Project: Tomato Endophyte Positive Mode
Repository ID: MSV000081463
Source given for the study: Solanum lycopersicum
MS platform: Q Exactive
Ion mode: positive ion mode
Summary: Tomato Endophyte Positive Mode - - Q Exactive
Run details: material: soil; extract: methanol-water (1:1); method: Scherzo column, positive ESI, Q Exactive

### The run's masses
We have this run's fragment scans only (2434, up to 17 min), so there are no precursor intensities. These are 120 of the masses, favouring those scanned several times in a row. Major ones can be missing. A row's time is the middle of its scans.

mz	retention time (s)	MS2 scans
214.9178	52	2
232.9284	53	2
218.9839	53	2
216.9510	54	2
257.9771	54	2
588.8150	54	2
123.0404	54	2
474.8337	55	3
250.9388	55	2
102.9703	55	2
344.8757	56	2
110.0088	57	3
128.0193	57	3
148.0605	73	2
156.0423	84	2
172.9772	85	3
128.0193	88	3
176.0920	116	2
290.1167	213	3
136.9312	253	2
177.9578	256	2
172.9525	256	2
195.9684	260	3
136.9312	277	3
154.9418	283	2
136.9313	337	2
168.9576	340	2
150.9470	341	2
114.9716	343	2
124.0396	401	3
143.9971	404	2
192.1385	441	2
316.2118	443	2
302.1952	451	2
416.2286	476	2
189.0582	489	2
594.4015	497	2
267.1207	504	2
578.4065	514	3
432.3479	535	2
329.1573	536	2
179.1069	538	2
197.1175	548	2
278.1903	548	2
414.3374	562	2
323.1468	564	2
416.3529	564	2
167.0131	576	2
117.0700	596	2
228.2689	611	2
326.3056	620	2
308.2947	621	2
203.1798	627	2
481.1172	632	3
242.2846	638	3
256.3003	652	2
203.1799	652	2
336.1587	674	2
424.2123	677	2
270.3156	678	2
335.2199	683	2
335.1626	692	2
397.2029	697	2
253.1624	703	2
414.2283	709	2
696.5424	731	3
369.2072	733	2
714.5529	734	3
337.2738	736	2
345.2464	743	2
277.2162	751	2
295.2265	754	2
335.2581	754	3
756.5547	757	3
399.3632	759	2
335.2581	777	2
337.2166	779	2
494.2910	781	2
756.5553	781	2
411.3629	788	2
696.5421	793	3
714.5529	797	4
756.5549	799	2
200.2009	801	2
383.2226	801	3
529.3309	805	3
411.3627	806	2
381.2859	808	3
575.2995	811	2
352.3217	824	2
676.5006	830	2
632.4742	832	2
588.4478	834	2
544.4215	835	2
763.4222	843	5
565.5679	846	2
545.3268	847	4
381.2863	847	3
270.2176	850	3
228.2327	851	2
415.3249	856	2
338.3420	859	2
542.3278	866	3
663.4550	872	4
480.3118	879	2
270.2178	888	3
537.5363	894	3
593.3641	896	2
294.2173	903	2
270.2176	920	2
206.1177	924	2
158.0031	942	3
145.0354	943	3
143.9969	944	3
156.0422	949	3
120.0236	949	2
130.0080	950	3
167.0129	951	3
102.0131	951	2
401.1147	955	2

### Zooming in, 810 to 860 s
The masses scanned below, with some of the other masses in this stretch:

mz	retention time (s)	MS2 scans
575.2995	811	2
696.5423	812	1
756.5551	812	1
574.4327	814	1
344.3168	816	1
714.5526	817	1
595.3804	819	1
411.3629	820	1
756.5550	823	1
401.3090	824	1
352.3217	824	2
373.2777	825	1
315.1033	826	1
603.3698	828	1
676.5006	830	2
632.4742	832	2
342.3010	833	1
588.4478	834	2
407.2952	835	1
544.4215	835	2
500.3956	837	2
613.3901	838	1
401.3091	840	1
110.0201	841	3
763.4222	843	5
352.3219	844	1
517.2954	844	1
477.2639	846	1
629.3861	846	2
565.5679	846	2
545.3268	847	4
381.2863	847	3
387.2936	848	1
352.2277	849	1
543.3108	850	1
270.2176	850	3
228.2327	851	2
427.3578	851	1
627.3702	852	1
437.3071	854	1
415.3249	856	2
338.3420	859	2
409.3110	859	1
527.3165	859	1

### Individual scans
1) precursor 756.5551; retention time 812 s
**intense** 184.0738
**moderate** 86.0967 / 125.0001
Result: phosphatidylcholine; PC 34:3; C42H78NO8P; [M+H]+. Only the total of carbons and double bonds is known.
Peak formulas, by exact mass:
  m/z 86.0967 C5H12N+
  m/z 125.0001 C2H6O4P+
  m/z 184.0738 C5H15NO4P+

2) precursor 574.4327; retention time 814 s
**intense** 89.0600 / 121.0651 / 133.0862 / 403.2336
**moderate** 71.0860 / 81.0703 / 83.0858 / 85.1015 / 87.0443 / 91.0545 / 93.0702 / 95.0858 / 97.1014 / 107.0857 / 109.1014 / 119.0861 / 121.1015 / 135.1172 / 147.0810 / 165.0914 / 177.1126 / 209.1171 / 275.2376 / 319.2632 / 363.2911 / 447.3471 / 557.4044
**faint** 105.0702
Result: Ion C31H60NO8+, likely [M+NH4]+ of C31H56O8; structure open.
Peak formulas, by exact mass:
  m/z 71.0860 C5H11+
  m/z 81.0703 C6H9+
  m/z 83.0858 C6H11+
  m/z 85.1015 C6H13+
  m/z 87.0443 C4H7O2+
  m/z 91.0545 C7H7+
  m/z 93.0702 C7H9+
  m/z 95.0858 C7H11+
  m/z 97.1014 C7H13+
  m/z 105.0702 C8H9+
  m/z 107.0857 C8H11+
  m/z 109.1014 C8H13+
  m/z 119.0861 C9H11+
  m/z 121.0651 C8H9O+
  m/z 121.1015 C9H13+
  m/z 135.1172 C10H15+
  m/z 147.0810 C10H11O+
  m/z 165.0914 C10H13O2+
  m/z 209.1171 C12H17O3+
  m/z 275.2376 C19H31O+
  m/z 403.2336 C20H35O8+
  m/z 447.3471 C28H47O4+
  m/z 557.4044 C31H57O8+
Ranked candidates for C31H56O8 [M+NH4]+:
  CCCCCCCCCCCc1ccc(OCCOCCOCCOCCOCCOCCOCCO)cc1 (in silico), p=0.15
  none of these, p=0.85

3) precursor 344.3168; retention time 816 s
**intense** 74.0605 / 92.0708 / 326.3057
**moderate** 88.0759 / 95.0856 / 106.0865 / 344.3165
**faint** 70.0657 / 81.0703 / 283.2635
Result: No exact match. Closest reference: Thr-C17:0, CCCCCCCCCCCCCCCCC(=O)NC(C(=O)O)C(C)O ([M+H]+ 372.3108), shifted by -27.9949 (-CO). Formula C20H41NO3, [M+H]+. The scaffold is a hypothesis.
Peak formulas, by exact mass:
  m/z 74.0605 C3H8NO+
  m/z 81.0703 C6H9+
  m/z 92.0708 C3H10NO2+
  m/z 95.0856 C7H11+
  m/z 326.3057 C20H40NO2+
  m/z 344.3165 C20H42NO3+ (precursor)

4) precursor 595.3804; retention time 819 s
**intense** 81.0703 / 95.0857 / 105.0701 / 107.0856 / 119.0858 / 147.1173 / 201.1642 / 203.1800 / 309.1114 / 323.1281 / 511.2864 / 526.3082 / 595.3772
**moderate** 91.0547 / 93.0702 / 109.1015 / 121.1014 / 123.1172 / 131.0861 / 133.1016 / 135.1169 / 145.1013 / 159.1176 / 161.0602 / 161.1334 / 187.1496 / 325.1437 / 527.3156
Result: By mass alone: 161.1334 C12H17+, 159.1176 C12H15+, 147.1173 C11H15+, 145.1013 C11H13+, 135.1169 C10H15+, 133.1016 C10H13+, 131.0861 C10H11+, 123.1172 C9H15+, 121.1014 C9H13+, 119.0858 C9H11+, 109.1015 C8H13+, 107.0856 C8H11+, 105.0701 C8H9+, 95.0857 C7H11+, 93.0702 C7H9+, 91.0547 C7H7+, 81.0703 C6H9+. Commonly read as 91.0547 (benzyl or tropylium), though other structures fit. Tentative formulas, best first: C40H51O4+, score 0.18. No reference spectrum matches.

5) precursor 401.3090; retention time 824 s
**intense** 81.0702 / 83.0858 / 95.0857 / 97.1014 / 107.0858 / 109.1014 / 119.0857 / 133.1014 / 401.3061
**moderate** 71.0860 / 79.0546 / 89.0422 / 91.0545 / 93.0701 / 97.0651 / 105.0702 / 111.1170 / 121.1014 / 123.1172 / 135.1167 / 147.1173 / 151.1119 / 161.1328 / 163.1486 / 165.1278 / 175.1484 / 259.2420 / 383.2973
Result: Precursor loses H2O to 383.2973. Tentative formulas, best first: C23H45O3S+, score 0.69. Under C23H45O3S+: assigned product ions: 383.2973 C23H43O2S+, 175.1484 C13H19+, 165.1278 C11H17O+, 163.1486 C12H19+, 161.1328 C12H17+, 151.1119 C10H15O+, 147.1173 C11H15+, 135.1167 C10H15+, 133.1014 C10H13+, 123.1172 C9H15+, 121.1014 C9H13+, 119.0857 C9H11+, 111.1170 C8H15+, 109.1014 C8H13+, 107.0858 C8H11+, 105.0702 C8H9+, 97.1014 C7H13+, 97.0651 C6H9O+, 95.0857 C7H11+, 93.0701 C7H9+, 91.0545 C7H7+, 89.0422 C4H9S+, 83.0858 C6H11+, 81.0702 C6H9+, 79.0546 C6H7+, 71.0860 C5H11+. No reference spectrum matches.

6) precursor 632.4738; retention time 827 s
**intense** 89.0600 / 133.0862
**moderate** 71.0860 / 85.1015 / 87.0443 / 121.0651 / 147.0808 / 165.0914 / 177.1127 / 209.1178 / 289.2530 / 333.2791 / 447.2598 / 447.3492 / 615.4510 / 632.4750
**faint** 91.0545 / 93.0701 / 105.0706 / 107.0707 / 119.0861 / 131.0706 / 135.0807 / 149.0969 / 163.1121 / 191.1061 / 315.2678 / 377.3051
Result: Level 3: related to the [M+NH4]+ ion of Nonoxynol-9, CCCCCCCCCc1ccc(OCCOCCOCCOCCOCCOCCOCCOCCOCCO)cc1, with +CH2 -O (-1.9793 Da). That gives C34H62O9 ([M+NH4]+). The formula is firmer than the structure.
Peak formulas, by exact mass:
  m/z 71.0860 C5H11+
  m/z 85.1015 C6H13+
  m/z 87.0443 C4H7O2+
  m/z 91.0545 C7H7+
  m/z 93.0701 C7H9+
  m/z 107.0707 C4H11O3+
  m/z 119.0861 C9H11+
  m/z 121.0651 C8H9O+
  m/z 131.0706 C6H11O3+
  m/z 135.0807 C9H11O+
  m/z 147.0808 C10H11O+
  m/z 149.0969 C10H13O+
  m/z 163.1121 C11H15O+
  m/z 165.0914 C10H13O2+
  m/z 191.1061 C12H15O2+
  m/z 209.1178 C12H17O3+
  m/z 289.2530 C20H33O+
  m/z 333.2791 C22H37O2+
  m/z 615.4510 C34H63O9+
  m/z 632.4750 C34H66NO9+ (precursor)

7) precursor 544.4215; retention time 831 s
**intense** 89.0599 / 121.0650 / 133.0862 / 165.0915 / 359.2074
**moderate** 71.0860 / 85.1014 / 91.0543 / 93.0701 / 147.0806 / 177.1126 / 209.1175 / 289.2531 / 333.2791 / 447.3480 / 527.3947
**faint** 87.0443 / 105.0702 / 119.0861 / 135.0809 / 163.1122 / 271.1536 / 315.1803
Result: Ion C30H58NO7+, likely [M+NH4]+ of C30H54O7; structure open. Class: Benzene and substituted derivatives.
Peak formulas, by exact mass:
  m/z 71.0860 C5H11+
  m/z 85.1014 C6H13+
  m/z 87.0443 C4H7O2+
  m/z 91.0543 C7H7+
  m/z 93.0701 C7H9+
  m/z 105.0702 C8H9+
  m/z 119.0861 C9H11+
  m/z 121.0650 C8H9O+
  m/z 135.0809 C9H11O+
  m/z 147.0806 C10H11O+
  m/z 163.1122 C11H15O+
  m/z 165.0915 C10H13O2+
  m/z 209.1175 C12H17O3+
  m/z 271.1536 C14H23O5+
  m/z 289.2531 C20H33O+
  m/z 315.1803 C16H27O6+
  m/z 359.2074 C18H31O7+
  m/z 447.3480 C28H47O4+
  m/z 527.3947 C30H55O7+

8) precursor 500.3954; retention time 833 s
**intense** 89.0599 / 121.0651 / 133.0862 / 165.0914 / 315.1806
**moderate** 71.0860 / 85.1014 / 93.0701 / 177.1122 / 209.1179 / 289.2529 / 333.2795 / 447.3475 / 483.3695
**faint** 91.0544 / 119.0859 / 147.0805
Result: Ion formula C28H54NO6+; adduct and structure open.
Peak formulas, by exact mass:
  m/z 71.0860 C5H11+
  m/z 85.1014 C6H13+
  m/z 91.0544 C7H7+
  m/z 93.0701 C7H9+
  m/z 119.0859 C9H11+
  m/z 121.0651 C8H9O+
  m/z 147.0805 C10H11O+
  m/z 165.0914 C10H13O2+
  m/z 209.1179 C12H17O3+
  m/z 315.1806 C16H27O6+
  m/z 447.3475 C28H47O4+
  m/z 483.3695 C28H51O6+

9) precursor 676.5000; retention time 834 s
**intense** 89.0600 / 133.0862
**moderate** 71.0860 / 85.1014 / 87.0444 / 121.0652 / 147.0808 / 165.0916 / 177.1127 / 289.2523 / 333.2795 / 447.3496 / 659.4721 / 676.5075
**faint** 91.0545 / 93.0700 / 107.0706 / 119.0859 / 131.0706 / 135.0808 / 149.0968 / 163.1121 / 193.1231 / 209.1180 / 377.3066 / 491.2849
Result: Tentatively CCCCCCCCCCCCc1ccc(OCCOCCOCCOCCOCCOCCOCCOCCOCCO)cc1 or a related isomer (C36H66O10, [M+NH4]+).
Peak formulas, by exact mass:
  m/z 71.0860 C5H11+
  m/z 85.1014 C6H13+
  m/z 87.0444 C4H7O2+
  m/z 91.0545 C7H7+
  m/z 93.0700 C7H9+
  m/z 107.0706 C4H11O3+
  m/z 119.0859 C9H11+
  m/z 121.0652 C8H9O+
  m/z 131.0706 C6H11O3+
  m/z 135.0808 C9H11O+
  m/z 147.0808 C10H11O+
  m/z 149.0968 C10H13O+
  m/z 163.1121 C11H15O+
  m/z 165.0916 C10H13O2+
  m/z 193.1231 C12H17O2+
  m/z 209.1180 C12H17O3+
  m/z 289.2523 C20H33O+
  m/z 333.2795 C22H37O2+
  m/z 491.2849 C24H43O10+
  m/z 659.4721 C36H67O10+
  m/z 676.5075 C36H70NO10+ (precursor)
Ranked candidates for C36H66O10 [M+NH4]+:
  CCCCCCCCCCCCc1ccc(OCCOCCOCCOCCOCCOCCOCCOCCOCCO)cc1, p=0.31
  none of these, p=0.69

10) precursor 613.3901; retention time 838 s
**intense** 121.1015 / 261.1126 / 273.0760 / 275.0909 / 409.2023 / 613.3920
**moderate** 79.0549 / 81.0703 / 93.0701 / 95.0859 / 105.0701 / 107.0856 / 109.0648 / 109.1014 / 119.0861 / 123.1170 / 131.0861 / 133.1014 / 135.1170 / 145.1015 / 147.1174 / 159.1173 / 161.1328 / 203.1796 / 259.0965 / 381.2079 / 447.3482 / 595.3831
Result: Tentative formulas, best first: C40H53O5+, score 0.83. The first would be C40H52O5 as [M+H]+. Under C40H53O5+: assigned product ions: 447.3482 C28H47O4+, 409.2023 C25H29O5+, 381.2079 C24H29O4+, 275.0909 C15H15O5+, 273.0760 C15H13O5+, 261.1126 C15H17O4+, 259.0965 C15H15O4+, 203.1796 C15H23+, 161.1328 C12H17+, 159.1173 C12H15+, 147.1174 C11H15+, 145.1015 C11H13+, 135.1170 C10H15+, 133.1014 C10H13+, 131.0861 C10H11+, 123.1170 C9H15+, 121.1015 C9H13+, 119.0861 C9H11+, 109.1014 C8H13+, 109.0648 C7H9O+, 107.0856 C8H11+, 105.0701 C8H9+, 95.0859 C7H11+, 93.0701 C7H9+, 81.0703 C6H9+, 79.0549 C6H7+. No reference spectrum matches.

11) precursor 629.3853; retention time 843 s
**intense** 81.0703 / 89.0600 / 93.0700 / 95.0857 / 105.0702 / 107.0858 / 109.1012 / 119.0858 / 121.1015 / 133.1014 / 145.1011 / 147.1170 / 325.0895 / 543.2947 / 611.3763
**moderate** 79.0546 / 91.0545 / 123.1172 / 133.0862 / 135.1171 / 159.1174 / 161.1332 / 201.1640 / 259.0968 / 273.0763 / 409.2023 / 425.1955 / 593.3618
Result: Best ion formula, uncertain: C40H53O6+.
Peak formulas, by exact mass:
  m/z 79.0546 C6H7+
  m/z 81.0703 C6H9+
  m/z 91.0545 C7H7+
  m/z 93.0700 C7H9+
  m/z 95.0857 C7H11+
  m/z 105.0702 C8H9+
  m/z 107.0858 C8H11+
  m/z 109.1012 C8H13+
  m/z 119.0858 C9H11+
  m/z 121.1015 C9H13+
  m/z 123.1172 C9H15+
  m/z 133.1014 C10H13+
  m/z 135.1171 C10H15+
  m/z 145.1011 C11H13+
  m/z 147.1170 C11H15+
  m/z 159.1174 C12H15+
  m/z 161.1332 C12H17+
  m/z 201.1640 C15H21+
  m/z 259.0968 C15H15O4+
  m/z 273.0763 C15H13O5+
  m/z 409.2023 C25H29O5+
  m/z 425.1955 C25H29O6+
  m/z 593.3618 C40H49O4+
  m/z 611.3763 C40H51O5+

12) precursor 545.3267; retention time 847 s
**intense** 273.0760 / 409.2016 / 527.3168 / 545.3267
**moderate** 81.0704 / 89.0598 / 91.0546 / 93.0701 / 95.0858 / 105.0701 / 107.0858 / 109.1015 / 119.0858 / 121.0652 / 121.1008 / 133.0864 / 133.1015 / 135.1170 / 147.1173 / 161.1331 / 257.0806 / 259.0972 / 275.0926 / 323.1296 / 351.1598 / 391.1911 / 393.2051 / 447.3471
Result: Best ion formula, uncertain: C35H45O5+.
Peak formulas, by exact mass:
  m/z 81.0704 C6H9+
  m/z 91.0546 C7H7+
  m/z 93.0701 C7H9+
  m/z 95.0858 C7H11+
  m/z 105.0701 C8H9+
  m/z 107.0858 C8H11+
  m/z 109.1015 C8H13+
  m/z 119.0858 C9H11+
  m/z 121.0652 C8H9O+
  m/z 121.1008 C9H13+
  m/z 133.1015 C10H13+
  m/z 135.1170 C10H15+
  m/z 147.1173 C11H15+
  m/z 161.1331 C12H17+
  m/z 257.0806 C15H13O4+
  m/z 259.0972 C15H15O4+
  m/z 273.0760 C15H13O5+
  m/z 275.0926 C15H15O5+
  m/z 323.1296 C20H19O4+
  m/z 351.1598 C22H23O4+
  m/z 391.1911 C25H27O4+
  m/z 393.2051 C25H29O4+
  m/z 409.2016 C25H29O5+
  m/z 527.3168 C35H43O4+
  m/z 545.3267 C35H45O5+ (precursor)

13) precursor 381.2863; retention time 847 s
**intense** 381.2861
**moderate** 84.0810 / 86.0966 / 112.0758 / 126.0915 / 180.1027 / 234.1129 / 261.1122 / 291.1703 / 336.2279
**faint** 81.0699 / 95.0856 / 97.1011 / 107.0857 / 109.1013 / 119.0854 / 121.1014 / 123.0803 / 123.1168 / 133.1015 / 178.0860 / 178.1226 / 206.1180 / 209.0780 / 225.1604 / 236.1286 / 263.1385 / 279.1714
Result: Precursor loses C2H7N to 336.2279. By mass alone: 133.1015 C10H13+, 123.1168 C9H15+, 121.1014 C9H13+, 119.0854 C9H11+, 109.1013 C8H13+, 107.0857 C8H11+, 97.1011 C7H13+, 95.0856 C7H11+, 86.0966 C5H12N+, 84.0810 C5H10N+, 81.0699 C6H9+. Commonly read as 86.0966 (leucine or isoleucine immonium), 84.0810 (lysine or pipecolate immonium), though other structures fit. Tentative formulas, best first: C20H37N4O3+, score 0.13. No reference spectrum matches.

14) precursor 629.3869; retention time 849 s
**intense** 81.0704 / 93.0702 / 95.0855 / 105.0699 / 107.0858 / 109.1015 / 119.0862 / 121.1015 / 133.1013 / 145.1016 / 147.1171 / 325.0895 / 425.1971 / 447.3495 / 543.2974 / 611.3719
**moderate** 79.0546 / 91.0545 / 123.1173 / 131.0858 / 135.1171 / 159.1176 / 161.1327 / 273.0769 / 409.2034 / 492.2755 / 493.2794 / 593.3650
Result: Best ion formula, uncertain: C40H53O6+.
Peak formulas, by exact mass:
  m/z 79.0546 C6H7+
  m/z 81.0704 C6H9+
  m/z 91.0545 C7H7+
  m/z 93.0702 C7H9+
  m/z 95.0855 C7H11+
  m/z 105.0699 C8H9+
  m/z 107.0858 C8H11+
  m/z 109.1015 C8H13+
  m/z 119.0862 C9H11+
  m/z 121.1015 C9H13+
  m/z 123.1173 C9H15+
  m/z 131.0858 C10H11+
  m/z 133.1013 C10H13+
  m/z 135.1171 C10H15+
  m/z 145.1016 C11H13+
  m/z 147.1171 C11H15+
  m/z 159.1176 C12H15+
  m/z 161.1327 C12H17+
  m/z 273.0769 C15H13O5+
  m/z 409.2034 C25H29O5+
  m/z 425.1971 C25H29O6+
  m/z 447.3495 C28H47O4+
  m/z 593.3650 C40H49O4+
  m/z 611.3719 C40H51O5+

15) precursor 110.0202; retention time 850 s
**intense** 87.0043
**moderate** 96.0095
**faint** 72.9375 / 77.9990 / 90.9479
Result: Reads as inorganic or metal-containing ion.

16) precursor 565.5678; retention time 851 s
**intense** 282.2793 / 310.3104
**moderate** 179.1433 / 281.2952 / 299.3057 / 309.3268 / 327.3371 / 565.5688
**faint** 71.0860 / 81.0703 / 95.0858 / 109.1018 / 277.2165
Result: Likely N-[2-(hexadecanoylamino)ethyl]octadecanamide, CCCCCCCCCCCCCCCCCC(=O)NCCNC(=O)CCCCCCCCCCCCCCC or a close isomer (C36H72N2O2, [M+H]+).
Peak formulas, by exact mass:
  m/z 71.0860 C5H11+
  m/z 81.0703 C6H9+
  m/z 95.0858 C7H11+
  m/z 109.1018 C8H13+
  m/z 179.1433 C12H19O+
  m/z 277.2165 C18H29O2+
  m/z 281.2952 C18H37N2+
  m/z 282.2793 C18H36NO+
  m/z 299.3057 C18H39N2O+
  m/z 309.3268 C20H41N2+
  m/z 310.3104 C20H40NO+
  m/z 327.3371 C20H43N2O+
  m/z 565.5688 C36H73N2O2+ (precursor)

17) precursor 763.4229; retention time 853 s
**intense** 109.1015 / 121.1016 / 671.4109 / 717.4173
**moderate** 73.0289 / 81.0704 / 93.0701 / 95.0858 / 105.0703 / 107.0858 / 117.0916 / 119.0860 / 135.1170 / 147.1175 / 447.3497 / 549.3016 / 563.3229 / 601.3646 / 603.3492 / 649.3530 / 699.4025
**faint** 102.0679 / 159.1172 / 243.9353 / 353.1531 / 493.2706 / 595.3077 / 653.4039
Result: Precursor loses CH2O2 to 717.4173. By mass alone: 159.1172 C12H15+, 147.1175 C11H15+, 135.1170 C10H15+, 121.1016 C9H13+, 119.0860 C9H11+, 117.0916 C6H13O2+, 109.1015 C8H13+, 107.0858 C8H11+, 105.0703 C8H9+, 95.0858 C7H11+, 93.0701 C7H9+, 81.0704 C6H9+, 73.0289 C3H5O2+. No formula scored well. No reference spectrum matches.

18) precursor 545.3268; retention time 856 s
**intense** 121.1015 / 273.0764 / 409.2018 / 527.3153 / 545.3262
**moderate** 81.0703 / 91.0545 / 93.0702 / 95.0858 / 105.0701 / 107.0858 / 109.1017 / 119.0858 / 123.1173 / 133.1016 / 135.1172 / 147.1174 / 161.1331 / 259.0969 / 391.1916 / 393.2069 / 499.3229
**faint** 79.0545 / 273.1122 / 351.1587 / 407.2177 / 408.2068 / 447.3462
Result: Best ion formula, uncertain: C35H45O5+.
Peak formulas, by exact mass:
  m/z 79.0545 C6H7+
  m/z 81.0703 C6H9+
  m/z 91.0545 C7H7+
  m/z 93.0702 C7H9+
  m/z 95.0858 C7H11+
  m/z 105.0701 C8H9+
  m/z 107.0858 C8H11+
  m/z 109.1017 C8H13+
  m/z 119.0858 C9H11+
  m/z 121.1015 C9H13+
  m/z 123.1173 C9H15+
  m/z 133.1016 C10H13+
  m/z 135.1172 C10H15+
  m/z 147.1174 C11H15+
  m/z 161.1331 C12H17+
  m/z 259.0969 C15H15O4+
  m/z 273.0764 C15H13O5+
  m/z 273.1122 C16H17O4+
  m/z 351.1587 C22H23O4+
  m/z 391.1916 C25H27O4+
  m/z 393.2069 C25H29O4+
  m/z 409.2018 C25H29O5+
  m/z 499.3229 C34H43O3+
  m/z 527.3153 C35H43O4+
  m/z 545.3262 C35H45O5+ (precursor)

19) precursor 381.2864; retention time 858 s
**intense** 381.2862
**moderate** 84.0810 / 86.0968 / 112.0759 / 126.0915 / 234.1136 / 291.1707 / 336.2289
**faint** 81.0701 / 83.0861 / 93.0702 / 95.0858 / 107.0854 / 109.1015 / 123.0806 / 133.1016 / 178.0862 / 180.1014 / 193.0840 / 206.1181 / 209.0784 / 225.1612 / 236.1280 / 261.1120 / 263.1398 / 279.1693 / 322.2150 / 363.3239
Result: Best ion formula, uncertain: C20H37N4O3+. This scan alone may not settle the call.
Peak formulas, by exact mass:
  m/z 81.0701 C6H9+
  m/z 83.0861 C6H11+
  m/z 84.0810 C5H10N+
  m/z 86.0968 C5H12N+
  m/z 93.0702 C7H9+
  m/z 95.0858 C7H11+
  m/z 107.0854 C8H11+
  m/z 109.1015 C8H13+
  m/z 112.0759 C6H10NO+
  m/z 123.0806 C8H11O+
  m/z 126.0915 C7H12NO+
  m/z 133.1016 C10H13+
  m/z 178.0862 C10H12NO2+
  m/z 180.1014 C10H14NO2+
  m/z 206.1181 C12H16NO2+
  m/z 225.1612 C12H21N2O2+
  m/z 236.1280 C13H18NO3+
  m/z 279.1693 C15H23N2O3+
  m/z 336.2289 C18H30N3O3+
  m/z 381.2862 C20H37N4O3+ (precursor)
Ranked candidates for C20H36N4O3 [M+H]+:
  CCCCN1C(=O)C(CC(=O)NCCCN(C)C)CC(C(=O)N(C)C)=C1C, p=0.37
  none of these, p=0.63

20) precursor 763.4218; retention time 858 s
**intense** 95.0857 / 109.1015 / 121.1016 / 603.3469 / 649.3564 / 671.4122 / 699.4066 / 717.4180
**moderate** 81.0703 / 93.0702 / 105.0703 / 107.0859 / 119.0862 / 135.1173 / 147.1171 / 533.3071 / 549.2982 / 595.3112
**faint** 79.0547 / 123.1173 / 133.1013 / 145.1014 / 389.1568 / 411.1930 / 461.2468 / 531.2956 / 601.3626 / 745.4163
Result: Precursor loses CH2O2 to 717.4180, CH2O2 + H2O to 699.4066. By mass alone: 147.1171 C11H15+, 145.1014 C11H13+, 135.1173 C10H15+, 133.1013 C10H13+, 123.1173 C9H15+, 121.1016 C9H13+, 119.0862 C9H11+, 109.1015 C8H13+, 107.0859 C8H11+, 105.0703 C8H9+, 95.0857 C7H11+, 93.0702 C7H9+, 81.0703 C6H9+, 79.0547 C6H7+. No formula scored well. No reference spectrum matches.

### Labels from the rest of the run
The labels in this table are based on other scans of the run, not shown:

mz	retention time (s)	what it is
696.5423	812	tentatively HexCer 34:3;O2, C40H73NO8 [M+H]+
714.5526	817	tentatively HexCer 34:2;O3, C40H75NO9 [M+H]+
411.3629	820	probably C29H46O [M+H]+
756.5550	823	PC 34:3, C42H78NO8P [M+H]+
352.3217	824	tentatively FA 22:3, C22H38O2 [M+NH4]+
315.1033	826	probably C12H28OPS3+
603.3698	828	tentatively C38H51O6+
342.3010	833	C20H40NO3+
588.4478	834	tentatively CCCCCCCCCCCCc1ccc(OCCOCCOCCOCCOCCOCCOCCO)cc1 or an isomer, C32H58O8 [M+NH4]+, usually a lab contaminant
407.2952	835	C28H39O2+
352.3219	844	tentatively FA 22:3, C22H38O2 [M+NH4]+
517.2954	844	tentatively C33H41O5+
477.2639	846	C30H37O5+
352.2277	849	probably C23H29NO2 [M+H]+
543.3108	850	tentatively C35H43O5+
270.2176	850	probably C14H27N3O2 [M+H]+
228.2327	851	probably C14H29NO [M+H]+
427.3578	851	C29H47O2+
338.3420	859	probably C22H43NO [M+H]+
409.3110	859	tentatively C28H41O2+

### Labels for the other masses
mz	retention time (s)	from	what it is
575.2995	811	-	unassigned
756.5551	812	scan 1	PC 34:3, C42H78NO8P [M+H]+
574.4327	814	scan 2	probably C31H56O8 [M+NH4]+
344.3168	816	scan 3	probably C20H41NO3 [M+H]+
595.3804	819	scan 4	unassigned
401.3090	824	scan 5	unassigned
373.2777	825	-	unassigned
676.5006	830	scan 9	tentatively CCCCCCCCCCCCc1ccc(OCCOCCOCCOCCOCCOCCOCCOCCOCCO)cc1 or an isomer, C36H66O10 [M+NH4]+, usually a lab contaminant
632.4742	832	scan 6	probably C34H62O9 [M+NH4]+, in a PEG-type series, so probably a contaminant
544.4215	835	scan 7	probably C30H54O7 [M+NH4]+, in a PEG-type series, so probably a contaminant
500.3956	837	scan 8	C28H54NO6+, in a PEG-type series, so probably a contaminant
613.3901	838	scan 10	unassigned
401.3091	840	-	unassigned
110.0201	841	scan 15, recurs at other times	probably an inorganic or metal-containing ion (perhaps background, or a peak's tail)
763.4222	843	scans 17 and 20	unassigned
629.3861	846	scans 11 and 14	tentatively C40H53O6+
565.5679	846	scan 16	likely N-[2-(hexadecanoylamino)ethyl]octadecanamide or an isomer, C36H72N2O2 [M+H]+, usually a lab contaminant
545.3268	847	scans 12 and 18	tentatively C35H45O5+
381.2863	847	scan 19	tentatively C20H37N4O3+
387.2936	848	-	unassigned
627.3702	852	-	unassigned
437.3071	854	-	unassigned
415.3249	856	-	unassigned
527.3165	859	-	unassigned